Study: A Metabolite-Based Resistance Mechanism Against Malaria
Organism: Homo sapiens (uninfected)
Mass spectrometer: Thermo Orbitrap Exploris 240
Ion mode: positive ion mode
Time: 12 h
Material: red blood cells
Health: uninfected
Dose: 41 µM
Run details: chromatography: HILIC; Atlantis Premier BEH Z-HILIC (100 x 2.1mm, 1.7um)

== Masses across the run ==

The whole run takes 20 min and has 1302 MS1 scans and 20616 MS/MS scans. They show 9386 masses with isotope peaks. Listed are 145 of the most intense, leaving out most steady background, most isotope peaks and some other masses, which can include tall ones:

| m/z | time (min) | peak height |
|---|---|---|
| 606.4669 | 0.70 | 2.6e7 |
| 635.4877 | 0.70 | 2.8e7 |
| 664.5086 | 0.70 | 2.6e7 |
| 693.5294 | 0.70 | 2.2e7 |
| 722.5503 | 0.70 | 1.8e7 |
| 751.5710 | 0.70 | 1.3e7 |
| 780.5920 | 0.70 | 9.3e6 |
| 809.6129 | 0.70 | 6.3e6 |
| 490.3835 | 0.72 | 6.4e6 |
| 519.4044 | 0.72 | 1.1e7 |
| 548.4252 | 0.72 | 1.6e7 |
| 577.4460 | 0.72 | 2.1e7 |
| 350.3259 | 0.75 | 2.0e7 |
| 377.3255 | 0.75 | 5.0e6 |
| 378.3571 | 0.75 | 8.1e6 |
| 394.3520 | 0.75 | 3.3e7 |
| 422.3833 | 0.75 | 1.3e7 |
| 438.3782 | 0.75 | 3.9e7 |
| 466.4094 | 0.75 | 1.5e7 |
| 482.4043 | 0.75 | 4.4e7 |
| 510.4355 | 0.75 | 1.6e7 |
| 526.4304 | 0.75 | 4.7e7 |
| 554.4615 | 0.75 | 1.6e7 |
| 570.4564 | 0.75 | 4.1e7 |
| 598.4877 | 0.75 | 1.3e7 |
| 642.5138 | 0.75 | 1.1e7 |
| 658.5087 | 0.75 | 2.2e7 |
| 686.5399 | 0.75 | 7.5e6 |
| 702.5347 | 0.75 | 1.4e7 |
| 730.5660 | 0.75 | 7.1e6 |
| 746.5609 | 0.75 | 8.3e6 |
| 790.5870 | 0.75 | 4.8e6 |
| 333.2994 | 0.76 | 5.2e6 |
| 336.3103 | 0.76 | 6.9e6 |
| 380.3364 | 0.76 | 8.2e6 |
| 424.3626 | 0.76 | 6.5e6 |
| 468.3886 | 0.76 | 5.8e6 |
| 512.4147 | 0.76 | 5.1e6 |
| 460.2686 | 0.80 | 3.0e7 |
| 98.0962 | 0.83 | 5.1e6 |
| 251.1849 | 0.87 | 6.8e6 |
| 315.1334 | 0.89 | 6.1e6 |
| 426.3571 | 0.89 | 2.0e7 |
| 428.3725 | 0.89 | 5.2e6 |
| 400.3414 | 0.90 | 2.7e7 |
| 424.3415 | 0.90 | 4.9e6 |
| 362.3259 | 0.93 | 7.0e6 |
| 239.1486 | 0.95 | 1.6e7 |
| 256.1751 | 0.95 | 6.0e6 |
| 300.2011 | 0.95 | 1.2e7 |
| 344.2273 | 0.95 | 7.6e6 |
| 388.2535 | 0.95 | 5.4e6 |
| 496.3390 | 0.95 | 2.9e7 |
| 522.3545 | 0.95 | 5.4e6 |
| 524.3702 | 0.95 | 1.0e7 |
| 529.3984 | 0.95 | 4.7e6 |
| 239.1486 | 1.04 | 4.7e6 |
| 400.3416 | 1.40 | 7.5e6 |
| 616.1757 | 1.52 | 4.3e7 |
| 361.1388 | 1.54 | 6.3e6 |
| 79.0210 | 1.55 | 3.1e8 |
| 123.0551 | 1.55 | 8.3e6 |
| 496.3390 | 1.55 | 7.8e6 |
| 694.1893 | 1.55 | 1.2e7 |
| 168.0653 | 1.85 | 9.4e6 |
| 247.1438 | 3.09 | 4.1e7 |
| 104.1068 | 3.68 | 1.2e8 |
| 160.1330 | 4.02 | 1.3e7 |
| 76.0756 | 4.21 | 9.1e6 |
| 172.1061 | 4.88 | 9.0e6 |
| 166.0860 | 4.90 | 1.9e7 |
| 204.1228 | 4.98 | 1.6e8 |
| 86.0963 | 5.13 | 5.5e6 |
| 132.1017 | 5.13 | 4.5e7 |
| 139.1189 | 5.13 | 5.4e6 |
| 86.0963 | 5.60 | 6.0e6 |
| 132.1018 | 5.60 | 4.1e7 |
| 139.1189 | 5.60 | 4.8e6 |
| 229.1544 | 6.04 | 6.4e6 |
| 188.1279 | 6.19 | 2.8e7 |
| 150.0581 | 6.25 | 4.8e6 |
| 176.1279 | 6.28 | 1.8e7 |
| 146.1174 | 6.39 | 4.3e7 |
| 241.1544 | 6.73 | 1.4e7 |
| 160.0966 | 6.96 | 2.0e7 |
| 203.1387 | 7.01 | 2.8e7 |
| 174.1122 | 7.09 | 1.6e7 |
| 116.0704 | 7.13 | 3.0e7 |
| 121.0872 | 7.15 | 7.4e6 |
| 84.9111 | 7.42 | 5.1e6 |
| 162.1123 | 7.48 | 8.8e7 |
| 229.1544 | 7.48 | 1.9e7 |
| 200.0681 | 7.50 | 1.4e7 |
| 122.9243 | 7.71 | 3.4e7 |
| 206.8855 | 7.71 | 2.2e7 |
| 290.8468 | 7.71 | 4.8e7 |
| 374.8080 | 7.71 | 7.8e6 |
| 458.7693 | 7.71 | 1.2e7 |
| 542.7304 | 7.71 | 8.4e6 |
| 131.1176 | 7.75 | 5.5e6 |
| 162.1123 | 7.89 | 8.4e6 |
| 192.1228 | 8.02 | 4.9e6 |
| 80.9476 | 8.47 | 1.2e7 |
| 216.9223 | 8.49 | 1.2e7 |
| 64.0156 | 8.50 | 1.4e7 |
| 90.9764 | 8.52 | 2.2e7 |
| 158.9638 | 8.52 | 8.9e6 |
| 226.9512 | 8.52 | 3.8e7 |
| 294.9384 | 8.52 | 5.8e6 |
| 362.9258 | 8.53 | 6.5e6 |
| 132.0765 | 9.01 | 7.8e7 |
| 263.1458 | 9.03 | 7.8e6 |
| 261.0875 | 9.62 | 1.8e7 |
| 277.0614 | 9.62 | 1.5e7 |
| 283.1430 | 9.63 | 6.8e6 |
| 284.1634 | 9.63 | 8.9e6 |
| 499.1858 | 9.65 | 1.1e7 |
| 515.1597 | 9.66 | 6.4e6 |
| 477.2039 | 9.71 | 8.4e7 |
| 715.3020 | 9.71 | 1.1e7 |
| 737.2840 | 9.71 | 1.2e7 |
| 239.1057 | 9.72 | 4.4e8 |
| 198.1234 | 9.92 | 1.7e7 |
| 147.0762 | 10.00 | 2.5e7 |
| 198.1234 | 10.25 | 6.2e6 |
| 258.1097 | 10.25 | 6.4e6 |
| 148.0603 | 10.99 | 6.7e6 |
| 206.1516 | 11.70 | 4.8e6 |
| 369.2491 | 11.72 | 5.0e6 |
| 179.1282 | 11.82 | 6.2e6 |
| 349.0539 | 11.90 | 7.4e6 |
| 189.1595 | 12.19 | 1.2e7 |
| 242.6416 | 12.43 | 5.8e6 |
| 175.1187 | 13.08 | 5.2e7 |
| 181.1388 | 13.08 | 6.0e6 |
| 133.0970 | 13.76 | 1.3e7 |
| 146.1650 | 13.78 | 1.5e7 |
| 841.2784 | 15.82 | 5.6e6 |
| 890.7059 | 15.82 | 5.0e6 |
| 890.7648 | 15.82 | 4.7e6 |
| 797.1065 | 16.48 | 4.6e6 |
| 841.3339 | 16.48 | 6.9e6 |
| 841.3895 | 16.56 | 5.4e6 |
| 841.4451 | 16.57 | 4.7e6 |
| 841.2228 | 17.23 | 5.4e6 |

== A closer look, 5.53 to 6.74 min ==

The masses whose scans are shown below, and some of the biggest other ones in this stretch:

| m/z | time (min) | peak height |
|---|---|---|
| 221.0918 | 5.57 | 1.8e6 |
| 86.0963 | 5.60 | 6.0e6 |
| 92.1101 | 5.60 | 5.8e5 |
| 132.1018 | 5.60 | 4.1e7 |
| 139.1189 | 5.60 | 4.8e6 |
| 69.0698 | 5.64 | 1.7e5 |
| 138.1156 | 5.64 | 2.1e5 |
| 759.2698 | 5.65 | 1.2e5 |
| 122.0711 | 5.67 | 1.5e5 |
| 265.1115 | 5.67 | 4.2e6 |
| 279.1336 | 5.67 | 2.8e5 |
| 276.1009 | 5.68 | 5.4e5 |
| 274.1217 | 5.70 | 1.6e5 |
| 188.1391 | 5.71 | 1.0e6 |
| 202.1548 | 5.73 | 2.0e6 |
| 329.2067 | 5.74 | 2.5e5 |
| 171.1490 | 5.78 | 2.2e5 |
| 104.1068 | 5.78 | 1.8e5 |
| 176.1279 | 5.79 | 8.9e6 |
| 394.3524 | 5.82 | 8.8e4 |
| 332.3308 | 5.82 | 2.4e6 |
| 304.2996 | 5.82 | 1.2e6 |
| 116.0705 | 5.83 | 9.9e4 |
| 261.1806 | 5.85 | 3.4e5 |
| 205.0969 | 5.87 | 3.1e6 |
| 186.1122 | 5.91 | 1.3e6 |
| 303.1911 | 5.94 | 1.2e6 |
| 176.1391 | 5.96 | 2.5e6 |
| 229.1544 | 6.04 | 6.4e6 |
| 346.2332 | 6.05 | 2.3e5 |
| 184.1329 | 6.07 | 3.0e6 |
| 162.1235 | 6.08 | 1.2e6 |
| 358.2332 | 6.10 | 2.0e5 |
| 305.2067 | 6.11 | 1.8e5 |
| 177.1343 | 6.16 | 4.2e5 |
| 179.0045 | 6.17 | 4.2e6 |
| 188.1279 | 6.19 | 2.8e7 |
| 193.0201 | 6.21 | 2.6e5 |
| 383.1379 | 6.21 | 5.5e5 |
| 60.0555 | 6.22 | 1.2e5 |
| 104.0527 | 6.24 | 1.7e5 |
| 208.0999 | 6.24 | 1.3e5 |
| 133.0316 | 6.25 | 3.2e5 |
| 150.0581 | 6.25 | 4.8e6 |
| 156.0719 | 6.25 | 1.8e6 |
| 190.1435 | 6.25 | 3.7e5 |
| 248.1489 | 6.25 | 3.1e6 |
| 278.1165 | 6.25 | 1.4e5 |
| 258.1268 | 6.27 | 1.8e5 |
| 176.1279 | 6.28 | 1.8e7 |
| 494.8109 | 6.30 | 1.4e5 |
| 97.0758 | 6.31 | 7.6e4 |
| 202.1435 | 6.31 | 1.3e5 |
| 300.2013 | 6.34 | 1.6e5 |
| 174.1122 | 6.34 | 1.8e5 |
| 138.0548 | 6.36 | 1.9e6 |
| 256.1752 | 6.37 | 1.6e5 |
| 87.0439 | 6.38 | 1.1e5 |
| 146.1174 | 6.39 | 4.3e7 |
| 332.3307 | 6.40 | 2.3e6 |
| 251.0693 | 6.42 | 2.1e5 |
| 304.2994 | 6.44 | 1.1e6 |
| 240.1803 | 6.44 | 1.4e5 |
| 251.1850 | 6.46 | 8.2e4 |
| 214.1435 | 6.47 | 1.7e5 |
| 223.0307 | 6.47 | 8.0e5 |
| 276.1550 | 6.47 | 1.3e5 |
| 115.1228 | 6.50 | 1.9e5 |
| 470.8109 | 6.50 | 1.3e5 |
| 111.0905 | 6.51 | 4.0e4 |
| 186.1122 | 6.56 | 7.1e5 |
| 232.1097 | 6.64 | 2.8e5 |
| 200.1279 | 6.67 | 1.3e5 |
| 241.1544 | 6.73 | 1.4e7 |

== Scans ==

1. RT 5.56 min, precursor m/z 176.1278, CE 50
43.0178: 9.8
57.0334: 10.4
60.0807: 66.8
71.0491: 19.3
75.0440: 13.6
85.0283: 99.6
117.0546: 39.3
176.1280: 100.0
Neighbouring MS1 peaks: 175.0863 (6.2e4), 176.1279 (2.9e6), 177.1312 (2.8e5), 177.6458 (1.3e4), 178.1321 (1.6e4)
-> Composition C8H18NO3+; not identified further. Confidence 1.00.
Peaks: 43.0178: C2H3O+; 57.0334: C3H5O+; 60.0807: C3H10N+; 71.0491: C4H7O+; 75.0440: C3H7O2+; 85.0283: C4H5O2+; 117.0546: C5H9O3+; 176.1280: precursor

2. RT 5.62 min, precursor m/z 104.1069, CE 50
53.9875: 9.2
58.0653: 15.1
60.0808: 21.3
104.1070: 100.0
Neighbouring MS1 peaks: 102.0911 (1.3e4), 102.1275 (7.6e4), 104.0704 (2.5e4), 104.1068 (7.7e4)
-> Composition C5H14NO+; not identified further. Confidence 1.00. Likely class: Organonitrogen compounds.
Peaks: 58.0653: C3H8N+; 60.0808: C3H10N+; 104.1070: precursor

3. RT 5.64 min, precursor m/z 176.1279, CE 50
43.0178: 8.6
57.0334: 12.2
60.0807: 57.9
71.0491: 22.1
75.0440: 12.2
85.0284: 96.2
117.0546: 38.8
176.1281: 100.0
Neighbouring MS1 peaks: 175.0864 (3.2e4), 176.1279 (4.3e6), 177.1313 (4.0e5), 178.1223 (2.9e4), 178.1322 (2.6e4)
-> Composition C8H18NO3+; not identified further. Confidence 1.00.
Peaks: 43.0178: C2H3O+; 57.0334: C3H5O+; 60.0807: C3H10N+; 71.0491: C4H7O+; 75.0440: C3H7O2+; 85.0284: C4H5O2+; 117.0546: C5H9O3+; 176.1281: precursor

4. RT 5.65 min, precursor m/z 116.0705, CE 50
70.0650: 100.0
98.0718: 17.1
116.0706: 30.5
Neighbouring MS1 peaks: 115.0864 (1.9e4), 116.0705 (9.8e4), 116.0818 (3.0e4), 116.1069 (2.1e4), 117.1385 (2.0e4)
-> C5H9NO2, seen as [M+H]+; assigned to Proline, O=C(O)C1CCCN1. Confidence 0.96. Likely class: Carboxylic acids and derivatives.
Peaks: 70.0650: C4H8N+ pyrrolinium (proline/pyrrolidine immonium); 116.0706: precursor
Structure candidates for C5H9NO2 [M+H]+, most likely first: Proline, O=C(O)C1CCCN1 (0.96); other (0.04)

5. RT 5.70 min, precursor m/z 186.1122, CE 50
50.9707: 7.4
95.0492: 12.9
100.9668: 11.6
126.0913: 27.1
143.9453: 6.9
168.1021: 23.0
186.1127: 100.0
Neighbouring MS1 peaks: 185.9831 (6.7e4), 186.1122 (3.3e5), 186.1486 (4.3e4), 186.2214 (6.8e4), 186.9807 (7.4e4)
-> Composition C9H16NO3+; not identified further. Confidence 0.99.
Peaks: 95.0492: C6H7O+; 126.0913: C7H12NO+; 168.1021: C9H14NO2+; 186.1127: precursor

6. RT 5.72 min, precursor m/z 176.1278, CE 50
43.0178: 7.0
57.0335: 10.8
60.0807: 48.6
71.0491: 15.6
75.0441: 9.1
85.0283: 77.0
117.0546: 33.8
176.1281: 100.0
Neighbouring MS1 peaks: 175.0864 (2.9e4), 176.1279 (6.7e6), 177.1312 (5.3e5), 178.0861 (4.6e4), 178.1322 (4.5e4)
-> Composition C8H18NO3+; not identified further. Confidence 1.00.
Peaks: 43.0178: C2H3O+; 57.0335: C3H5O+; 60.0807: C3H10N+; 71.0491: C4H7O+; 75.0441: C3H7O2+; 85.0283: C4H5O2+; 117.0546: C5H9O3+; 176.1281: precursor

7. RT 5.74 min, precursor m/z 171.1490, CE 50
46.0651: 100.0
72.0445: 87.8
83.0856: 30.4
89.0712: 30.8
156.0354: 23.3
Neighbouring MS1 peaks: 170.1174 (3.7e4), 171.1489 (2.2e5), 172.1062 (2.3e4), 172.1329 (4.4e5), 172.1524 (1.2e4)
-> Likely formula C9H18N2O ([M+H]+, ion C9H19N2O+). Confidence 0.92. Likely class: Organic carbonic acids and derivatives.
Peaks: 46.0651: C2H8N+; 72.0445: C3H6NO+; 83.0856: C6H11+; 89.0712: C3H9N2O+
Structure candidates for C9H18N2O [M+H]+, most likely first: 3-Cyclohexyl-1,1-dimethylurea, CN(C)C(=O)NC1CCCCC1 (0.42); other (0.58)

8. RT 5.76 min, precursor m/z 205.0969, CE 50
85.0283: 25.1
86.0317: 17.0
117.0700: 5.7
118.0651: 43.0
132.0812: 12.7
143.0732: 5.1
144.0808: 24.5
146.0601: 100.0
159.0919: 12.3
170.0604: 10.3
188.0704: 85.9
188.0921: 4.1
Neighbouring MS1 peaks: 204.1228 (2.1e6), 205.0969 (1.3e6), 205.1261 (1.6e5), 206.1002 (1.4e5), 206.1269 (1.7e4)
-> Tryptophan, C11H12N2O2, [M+H]+, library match (level 2). SMILES NC(Cc1c[nH]c2ccccc12)C(=O)O Ambiguous: O=C(O)CNCc1c[nH]c2ccccc12 fits too. Compound class: Indoles and derivatives.
Peaks: 117.0700: C9H9+; 118.0651: C8H8N+; 132.0812: C9H10N+; 144.0808: C10H10N+; 146.0601: C9H8NO+; 159.0919: C10H11N2+; 170.0604: C11H8NO+; 188.0704: C11H10NO2+

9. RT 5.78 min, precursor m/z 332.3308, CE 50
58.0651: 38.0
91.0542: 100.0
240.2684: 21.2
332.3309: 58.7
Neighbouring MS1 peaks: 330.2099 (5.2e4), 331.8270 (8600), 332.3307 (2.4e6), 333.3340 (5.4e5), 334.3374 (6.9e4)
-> [M]+ of C23H42N: Benzyl-dimethyl-tetradecylammonium, CCCCCCCCCCCCCC[N+](C)(C)Cc1ccccc1, or an isomer much like it. Confidence 0.96. Likely class: Benzene and substituted derivatives.
Peaks: 58.0651: C3H8N+; 91.0542: C7H7+; 240.2684: C16H34N+; 332.3309: precursor

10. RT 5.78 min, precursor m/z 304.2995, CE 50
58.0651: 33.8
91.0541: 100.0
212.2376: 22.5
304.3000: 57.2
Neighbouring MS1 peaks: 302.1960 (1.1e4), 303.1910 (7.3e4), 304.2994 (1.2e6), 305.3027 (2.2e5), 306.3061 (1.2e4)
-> Composition C21H38N+; not identified further. Confidence 1.00. Likely class: Benzene and substituted derivatives.
Peaks: 58.0651: C3H8N+; 91.0541: C7H7+; 212.2376: C14H30N+; 304.3000: precursor

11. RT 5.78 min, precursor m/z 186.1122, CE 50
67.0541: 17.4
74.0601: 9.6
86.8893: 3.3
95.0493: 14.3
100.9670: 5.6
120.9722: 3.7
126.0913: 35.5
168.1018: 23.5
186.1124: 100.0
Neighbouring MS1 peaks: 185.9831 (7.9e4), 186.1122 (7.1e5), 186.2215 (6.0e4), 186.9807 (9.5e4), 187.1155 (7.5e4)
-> Composition C9H16NO3+; not identified further. Confidence 1.00.
Peaks: 67.0541: C5H7+; 74.0601: C3H8NO+; 95.0493: C6H7O+; 126.0913: C7H12NO+; 168.1018: C9H14NO2+; 186.1124: precursor

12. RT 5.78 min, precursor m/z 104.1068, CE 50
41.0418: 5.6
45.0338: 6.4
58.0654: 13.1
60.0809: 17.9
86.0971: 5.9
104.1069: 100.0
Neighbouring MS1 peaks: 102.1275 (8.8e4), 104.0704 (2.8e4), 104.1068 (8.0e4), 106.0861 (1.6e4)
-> Composition C5H14NO+; not identified further. Confidence 1.00. Likely class: Organonitrogen compounds.
Peaks: 45.0338: C2H5O+; 58.0654: C3H8N+; 60.0809: C3H10N+; 86.0971: C5H12N+; 104.1069: precursor

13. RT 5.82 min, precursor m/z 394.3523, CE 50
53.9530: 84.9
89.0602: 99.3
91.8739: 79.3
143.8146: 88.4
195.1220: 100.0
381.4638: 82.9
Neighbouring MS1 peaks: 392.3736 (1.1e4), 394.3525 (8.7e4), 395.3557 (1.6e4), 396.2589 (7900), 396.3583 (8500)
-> Ion formula probably C21H48NO5+. Much of the strong signal is not assigned to this ion.

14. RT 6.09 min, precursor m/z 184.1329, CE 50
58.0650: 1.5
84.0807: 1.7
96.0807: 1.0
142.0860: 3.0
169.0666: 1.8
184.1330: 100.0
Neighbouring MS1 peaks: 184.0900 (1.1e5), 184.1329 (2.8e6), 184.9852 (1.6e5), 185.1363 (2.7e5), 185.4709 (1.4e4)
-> Composition C10H18NO2+; not identified further. Confidence 0.98.
Peaks: 58.0650: C3H8N+; 84.0807: C5H10N+; 96.0807: C6H10N+; 142.0860: C7H12NO2+; 184.1330: precursor

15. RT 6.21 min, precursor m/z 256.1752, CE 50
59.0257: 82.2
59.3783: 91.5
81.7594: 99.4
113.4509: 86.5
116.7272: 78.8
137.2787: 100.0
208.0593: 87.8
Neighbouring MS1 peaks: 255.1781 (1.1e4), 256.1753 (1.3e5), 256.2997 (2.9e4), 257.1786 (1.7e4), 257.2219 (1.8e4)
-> Composition C10H26NO6+; not identified further. This ion alone may not settle the call. Much of the strong signal is not assigned to this ion.

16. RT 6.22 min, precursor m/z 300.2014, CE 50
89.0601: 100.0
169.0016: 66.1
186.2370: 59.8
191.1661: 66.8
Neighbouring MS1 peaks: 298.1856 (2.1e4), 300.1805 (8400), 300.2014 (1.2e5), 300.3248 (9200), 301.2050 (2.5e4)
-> Ion formula probably C12H30NO7+. This scan alone may not settle the call.

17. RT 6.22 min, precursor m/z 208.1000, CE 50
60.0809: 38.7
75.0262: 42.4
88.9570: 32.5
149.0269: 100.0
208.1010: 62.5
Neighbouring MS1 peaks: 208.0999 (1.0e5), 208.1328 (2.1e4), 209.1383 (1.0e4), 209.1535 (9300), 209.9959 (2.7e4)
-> Likely formula C8H17NO3S ([M+H]+, ion C8H18NO3S+). Confidence 0.75.
Peaks: 60.0809: C3H10N+; 75.0262: C3H7S+; 149.0269: C5H9O3S+; 208.1010: precursor
Structure candidates for C8H18NO3S [M]+, most likely first: CC1OC(C[N+](C)(C)C)CS1(=O)=O (0.12); other (0.88)

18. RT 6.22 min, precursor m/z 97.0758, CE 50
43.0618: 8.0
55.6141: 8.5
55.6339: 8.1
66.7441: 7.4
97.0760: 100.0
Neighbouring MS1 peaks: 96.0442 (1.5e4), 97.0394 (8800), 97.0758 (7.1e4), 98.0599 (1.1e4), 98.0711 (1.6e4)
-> Composition C5H9N2+; not identified further. This scan alone may not settle the call.

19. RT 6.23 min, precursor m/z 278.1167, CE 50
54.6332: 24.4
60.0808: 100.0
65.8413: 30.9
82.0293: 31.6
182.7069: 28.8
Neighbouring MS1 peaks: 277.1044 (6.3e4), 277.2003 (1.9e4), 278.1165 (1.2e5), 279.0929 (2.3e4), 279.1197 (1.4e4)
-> Ion formula probably C10H20N3O4S+. Confidence 0.83.
Peaks: 60.0808: C3H10N+; 82.0293: C4H4NO+

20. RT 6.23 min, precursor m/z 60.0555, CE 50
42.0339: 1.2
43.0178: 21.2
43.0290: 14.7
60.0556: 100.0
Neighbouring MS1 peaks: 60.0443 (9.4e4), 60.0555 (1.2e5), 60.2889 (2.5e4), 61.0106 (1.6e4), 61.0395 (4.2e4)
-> Composition CH6N3+; not identified further. The spectrum may be mixed.

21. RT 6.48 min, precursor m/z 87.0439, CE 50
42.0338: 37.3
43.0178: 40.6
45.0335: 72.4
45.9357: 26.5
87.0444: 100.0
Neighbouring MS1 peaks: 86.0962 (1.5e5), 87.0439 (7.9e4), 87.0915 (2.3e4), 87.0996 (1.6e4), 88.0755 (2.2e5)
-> Composition C4H7O2+; not identified further. Confidence 0.99.
Peaks: 43.0178: C2H3O+; 45.0335: C2H5O+; 87.0444: precursor

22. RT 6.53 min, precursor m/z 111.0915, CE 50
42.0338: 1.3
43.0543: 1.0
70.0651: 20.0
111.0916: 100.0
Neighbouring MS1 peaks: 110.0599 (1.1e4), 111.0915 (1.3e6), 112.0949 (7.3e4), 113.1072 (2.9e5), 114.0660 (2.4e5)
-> Composition C6H11N2+; not identified further. Confidence 0.99.
Peaks: 42.0338: C2H4N+; 43.0543: C3H7+; 70.0651: C4H8N+; 111.0916: precursor

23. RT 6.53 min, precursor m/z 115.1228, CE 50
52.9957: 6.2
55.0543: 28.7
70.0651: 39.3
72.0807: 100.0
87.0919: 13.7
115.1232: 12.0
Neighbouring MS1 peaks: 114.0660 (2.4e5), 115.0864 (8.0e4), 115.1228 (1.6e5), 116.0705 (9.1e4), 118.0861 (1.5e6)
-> Likely formula C6H14N2 ([M+H]+, ion C6H15N2+). Confidence 0.74.
Peaks: 55.0543: C4H7+; 70.0651: C4H8N+; 72.0807: C4H10N+; 87.0919: C4H11N2+; 115.1232: precursor
Structure candidates for C6H14N2 [M+H]+, most likely first: 2,4,5-trimethylimidazolidine, CC1NC(C)C(C)N1 (0.05); 2-methyl-1,3-diazepane, CC1NCCCCN1 (0.04); N'-ethenylbutane-1,4-diamine, C=CNCCCCN (0.04); 2-(aziridin-1-yl)-2-methylpropan-1-amine, CC(C)(CN)N1CC1 (0.03); other (0.84)

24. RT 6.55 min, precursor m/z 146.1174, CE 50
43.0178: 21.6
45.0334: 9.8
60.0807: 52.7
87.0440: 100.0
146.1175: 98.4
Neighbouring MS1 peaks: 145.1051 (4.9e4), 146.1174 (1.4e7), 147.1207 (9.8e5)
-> Composition C7H16NO2+; not identified further. Confidence 1.00.
Peaks: 43.0178: C2H3O+; 45.0334: C2H5O+; 60.0807: C3H10N+; 87.0440: C4H7O2+; 146.1175: precursor

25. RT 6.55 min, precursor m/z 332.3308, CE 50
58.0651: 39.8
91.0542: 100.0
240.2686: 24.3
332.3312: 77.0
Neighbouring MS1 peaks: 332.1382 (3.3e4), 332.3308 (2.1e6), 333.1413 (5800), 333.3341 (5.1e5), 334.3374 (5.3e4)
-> [M]+ of C23H42N: Benzyl-dimethyl-tetradecylammonium, CCCCCCCCCCCCCC[N+](C)(C)Cc1ccccc1, or an isomer much like it. Confidence 0.97. Likely class: Benzene and substituted derivatives.
Peaks: 58.0651: C3H8N+; 91.0542: C7H7+; 240.2686: C16H34N+; 332.3312: precursor

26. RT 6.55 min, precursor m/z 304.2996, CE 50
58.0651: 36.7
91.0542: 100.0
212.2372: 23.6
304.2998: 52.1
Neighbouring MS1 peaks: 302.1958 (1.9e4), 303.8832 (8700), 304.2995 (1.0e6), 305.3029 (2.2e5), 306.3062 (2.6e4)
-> Composition C21H38N+; not identified further. Confidence 1.00. Likely class: Benzene and substituted derivatives.
Peaks: 58.0651: C3H8N+; 91.0542: C7H7+; 212.2372: C14H30N+; 304.2998: precursor

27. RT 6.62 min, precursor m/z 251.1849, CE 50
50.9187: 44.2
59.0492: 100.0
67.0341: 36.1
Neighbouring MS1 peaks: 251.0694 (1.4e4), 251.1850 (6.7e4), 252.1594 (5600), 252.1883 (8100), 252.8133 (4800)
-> Composition C12H27O5+; not identified further. Confidence 0.93.
Peaks: 59.0492: C3H7O+
Structure candidates for C12H26O5 [M+H]+, most likely first: Tetrapropylene glycol, CC(O)COC(C)COC(C)COC(C)CO (0.28); CC(O)COC(C)COCC(C)OCC(C)O (0.04); other (0.68)

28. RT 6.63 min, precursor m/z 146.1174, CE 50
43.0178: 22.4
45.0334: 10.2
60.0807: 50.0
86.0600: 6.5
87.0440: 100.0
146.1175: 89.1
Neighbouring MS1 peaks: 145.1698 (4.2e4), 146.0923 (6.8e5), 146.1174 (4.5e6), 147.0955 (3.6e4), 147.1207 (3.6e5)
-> Composition C7H16NO2+; not identified further. Confidence 1.00.
Peaks: 43.0178: C2H3O+; 45.0334: C2H5O+; 60.0807: C3H10N+; 86.0600: C4H8NO+; 87.0440: C4H7O2+; 146.1175: precursor

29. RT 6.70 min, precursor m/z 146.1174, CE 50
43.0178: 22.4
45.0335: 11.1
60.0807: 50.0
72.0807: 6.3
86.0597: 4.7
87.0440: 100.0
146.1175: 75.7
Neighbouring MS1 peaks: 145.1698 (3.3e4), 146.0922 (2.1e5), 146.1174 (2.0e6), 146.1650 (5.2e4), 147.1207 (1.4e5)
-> Composition C7H16NO2+; not identified further. Confidence 1.00.
Peaks: 43.0178: C2H3O+; 45.0335: C2H5O+; 60.0807: C3H10N+; 72.0807: C4H10N+; 86.0597: C4H8NO+; 87.0440: C4H7O2+; 146.1175: precursor

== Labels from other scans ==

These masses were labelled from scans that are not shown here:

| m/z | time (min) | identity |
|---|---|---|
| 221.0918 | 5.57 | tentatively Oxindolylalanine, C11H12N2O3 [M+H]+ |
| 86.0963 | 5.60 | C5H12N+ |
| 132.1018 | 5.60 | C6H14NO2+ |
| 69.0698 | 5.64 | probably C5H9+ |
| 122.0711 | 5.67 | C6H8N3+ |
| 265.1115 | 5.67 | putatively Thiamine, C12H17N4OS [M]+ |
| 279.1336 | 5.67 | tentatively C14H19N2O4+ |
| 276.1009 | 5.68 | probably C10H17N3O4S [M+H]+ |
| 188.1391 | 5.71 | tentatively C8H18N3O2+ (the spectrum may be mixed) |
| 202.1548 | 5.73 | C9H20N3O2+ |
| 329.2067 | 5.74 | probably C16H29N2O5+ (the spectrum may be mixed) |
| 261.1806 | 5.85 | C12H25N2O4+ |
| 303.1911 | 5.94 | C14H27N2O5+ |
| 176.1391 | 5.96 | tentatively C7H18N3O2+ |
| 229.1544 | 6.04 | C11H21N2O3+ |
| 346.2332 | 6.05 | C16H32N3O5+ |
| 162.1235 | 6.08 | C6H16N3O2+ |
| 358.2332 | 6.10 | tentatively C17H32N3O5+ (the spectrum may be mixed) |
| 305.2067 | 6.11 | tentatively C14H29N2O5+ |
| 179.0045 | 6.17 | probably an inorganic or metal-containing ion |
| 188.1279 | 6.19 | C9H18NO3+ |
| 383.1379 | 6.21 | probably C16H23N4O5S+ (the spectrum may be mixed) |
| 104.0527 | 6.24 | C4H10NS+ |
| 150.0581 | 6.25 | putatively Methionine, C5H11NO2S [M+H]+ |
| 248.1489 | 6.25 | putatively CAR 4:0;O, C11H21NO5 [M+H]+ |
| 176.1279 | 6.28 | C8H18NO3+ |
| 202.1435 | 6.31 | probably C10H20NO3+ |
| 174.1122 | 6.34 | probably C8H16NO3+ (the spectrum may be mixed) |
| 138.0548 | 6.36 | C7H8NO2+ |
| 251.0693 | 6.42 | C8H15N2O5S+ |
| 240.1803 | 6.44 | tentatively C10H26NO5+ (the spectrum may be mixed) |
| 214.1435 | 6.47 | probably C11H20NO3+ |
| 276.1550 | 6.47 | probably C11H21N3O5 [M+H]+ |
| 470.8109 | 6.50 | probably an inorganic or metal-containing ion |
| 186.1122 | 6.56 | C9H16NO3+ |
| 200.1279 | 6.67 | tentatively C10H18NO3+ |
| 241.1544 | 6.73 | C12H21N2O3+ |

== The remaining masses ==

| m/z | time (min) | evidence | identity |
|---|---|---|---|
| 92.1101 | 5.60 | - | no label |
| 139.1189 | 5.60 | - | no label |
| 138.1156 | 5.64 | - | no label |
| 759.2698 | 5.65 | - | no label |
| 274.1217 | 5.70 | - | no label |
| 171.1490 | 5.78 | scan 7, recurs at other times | probably C9H18N2O [M+H]+ (perhaps background, or a peak's tail) |
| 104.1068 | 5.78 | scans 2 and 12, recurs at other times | C5H14NO+ (perhaps background, or a peak's tail) |
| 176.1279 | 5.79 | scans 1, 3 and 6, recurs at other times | C8H18NO3+ (perhaps background, or a peak's tail) |
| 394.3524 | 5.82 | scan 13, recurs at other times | tentatively C21H48NO5+ (the spectrum may be mixed) (perhaps background, or a peak's tail) |
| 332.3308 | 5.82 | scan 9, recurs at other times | Benzyl-dimethyl-tetradecylammonium or an isomer, C23H42N [M]+, usually a lab contaminant (perhaps background, or a peak's tail) |
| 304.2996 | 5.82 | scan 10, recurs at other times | C21H38N+ (perhaps background, or a peak's tail) |
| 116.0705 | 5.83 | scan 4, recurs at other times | Proline, C5H9NO2 [M+H]+ (perhaps background, or a peak's tail) |
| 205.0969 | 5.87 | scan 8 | putatively Tryptophan or an isomer, C11H12N2O2 [M+H]+ |
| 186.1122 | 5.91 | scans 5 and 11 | C9H16NO3+ |
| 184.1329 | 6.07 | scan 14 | C10H18NO2+ |
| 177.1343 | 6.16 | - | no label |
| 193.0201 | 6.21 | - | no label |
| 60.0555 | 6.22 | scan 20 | probably CH6N3+ (the spectrum may be mixed) |
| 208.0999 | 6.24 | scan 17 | probably C8H17NO3S [M+H]+ |
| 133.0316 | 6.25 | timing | probably [M+H-NH3]+ of the molecule that gives 150.0581 (putatively Methionine) |
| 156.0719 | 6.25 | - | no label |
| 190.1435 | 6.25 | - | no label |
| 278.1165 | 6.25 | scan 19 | tentatively C10H20N3O4S+ |
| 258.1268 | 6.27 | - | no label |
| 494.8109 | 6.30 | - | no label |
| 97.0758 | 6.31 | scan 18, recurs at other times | probably C5H9N2+ (perhaps background, or a peak's tail) |
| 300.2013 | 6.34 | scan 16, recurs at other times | tentatively C12H30NO7+ (perhaps background, or a peak's tail) |
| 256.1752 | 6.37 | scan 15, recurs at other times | probably C10H26NO6+ (the spectrum may be mixed) (perhaps background, or a peak's tail) |
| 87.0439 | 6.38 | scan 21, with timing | C4H7O2+, probably an in-source fragment of the molecule that gives 146.1174 (C7H16NO2+) |
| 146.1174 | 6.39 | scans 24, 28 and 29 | C7H16NO2+ |
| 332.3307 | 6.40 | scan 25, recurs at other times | Benzyl-dimethyl-tetradecylammonium or an isomer, C23H42N [M]+, usually a lab contaminant (perhaps background, or a peak's tail) |
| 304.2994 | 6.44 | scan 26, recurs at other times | C21H38N+ (perhaps background, or a peak's tail) |
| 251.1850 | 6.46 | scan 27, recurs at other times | C12H27O5+ (perhaps background, or a peak's tail) |
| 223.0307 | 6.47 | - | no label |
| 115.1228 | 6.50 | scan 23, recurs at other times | probably C6H14N2 [M+H]+ (perhaps background, or a peak's tail) |
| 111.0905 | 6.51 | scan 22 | C6H11N2+ |
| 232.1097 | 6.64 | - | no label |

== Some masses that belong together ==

- At 6.25 min, 2 masses probably come from one molecule, putatively Methionine (C5H11NO2S): 150.0581 [M+H]+ and 133.0316 [M+H-NH3]+.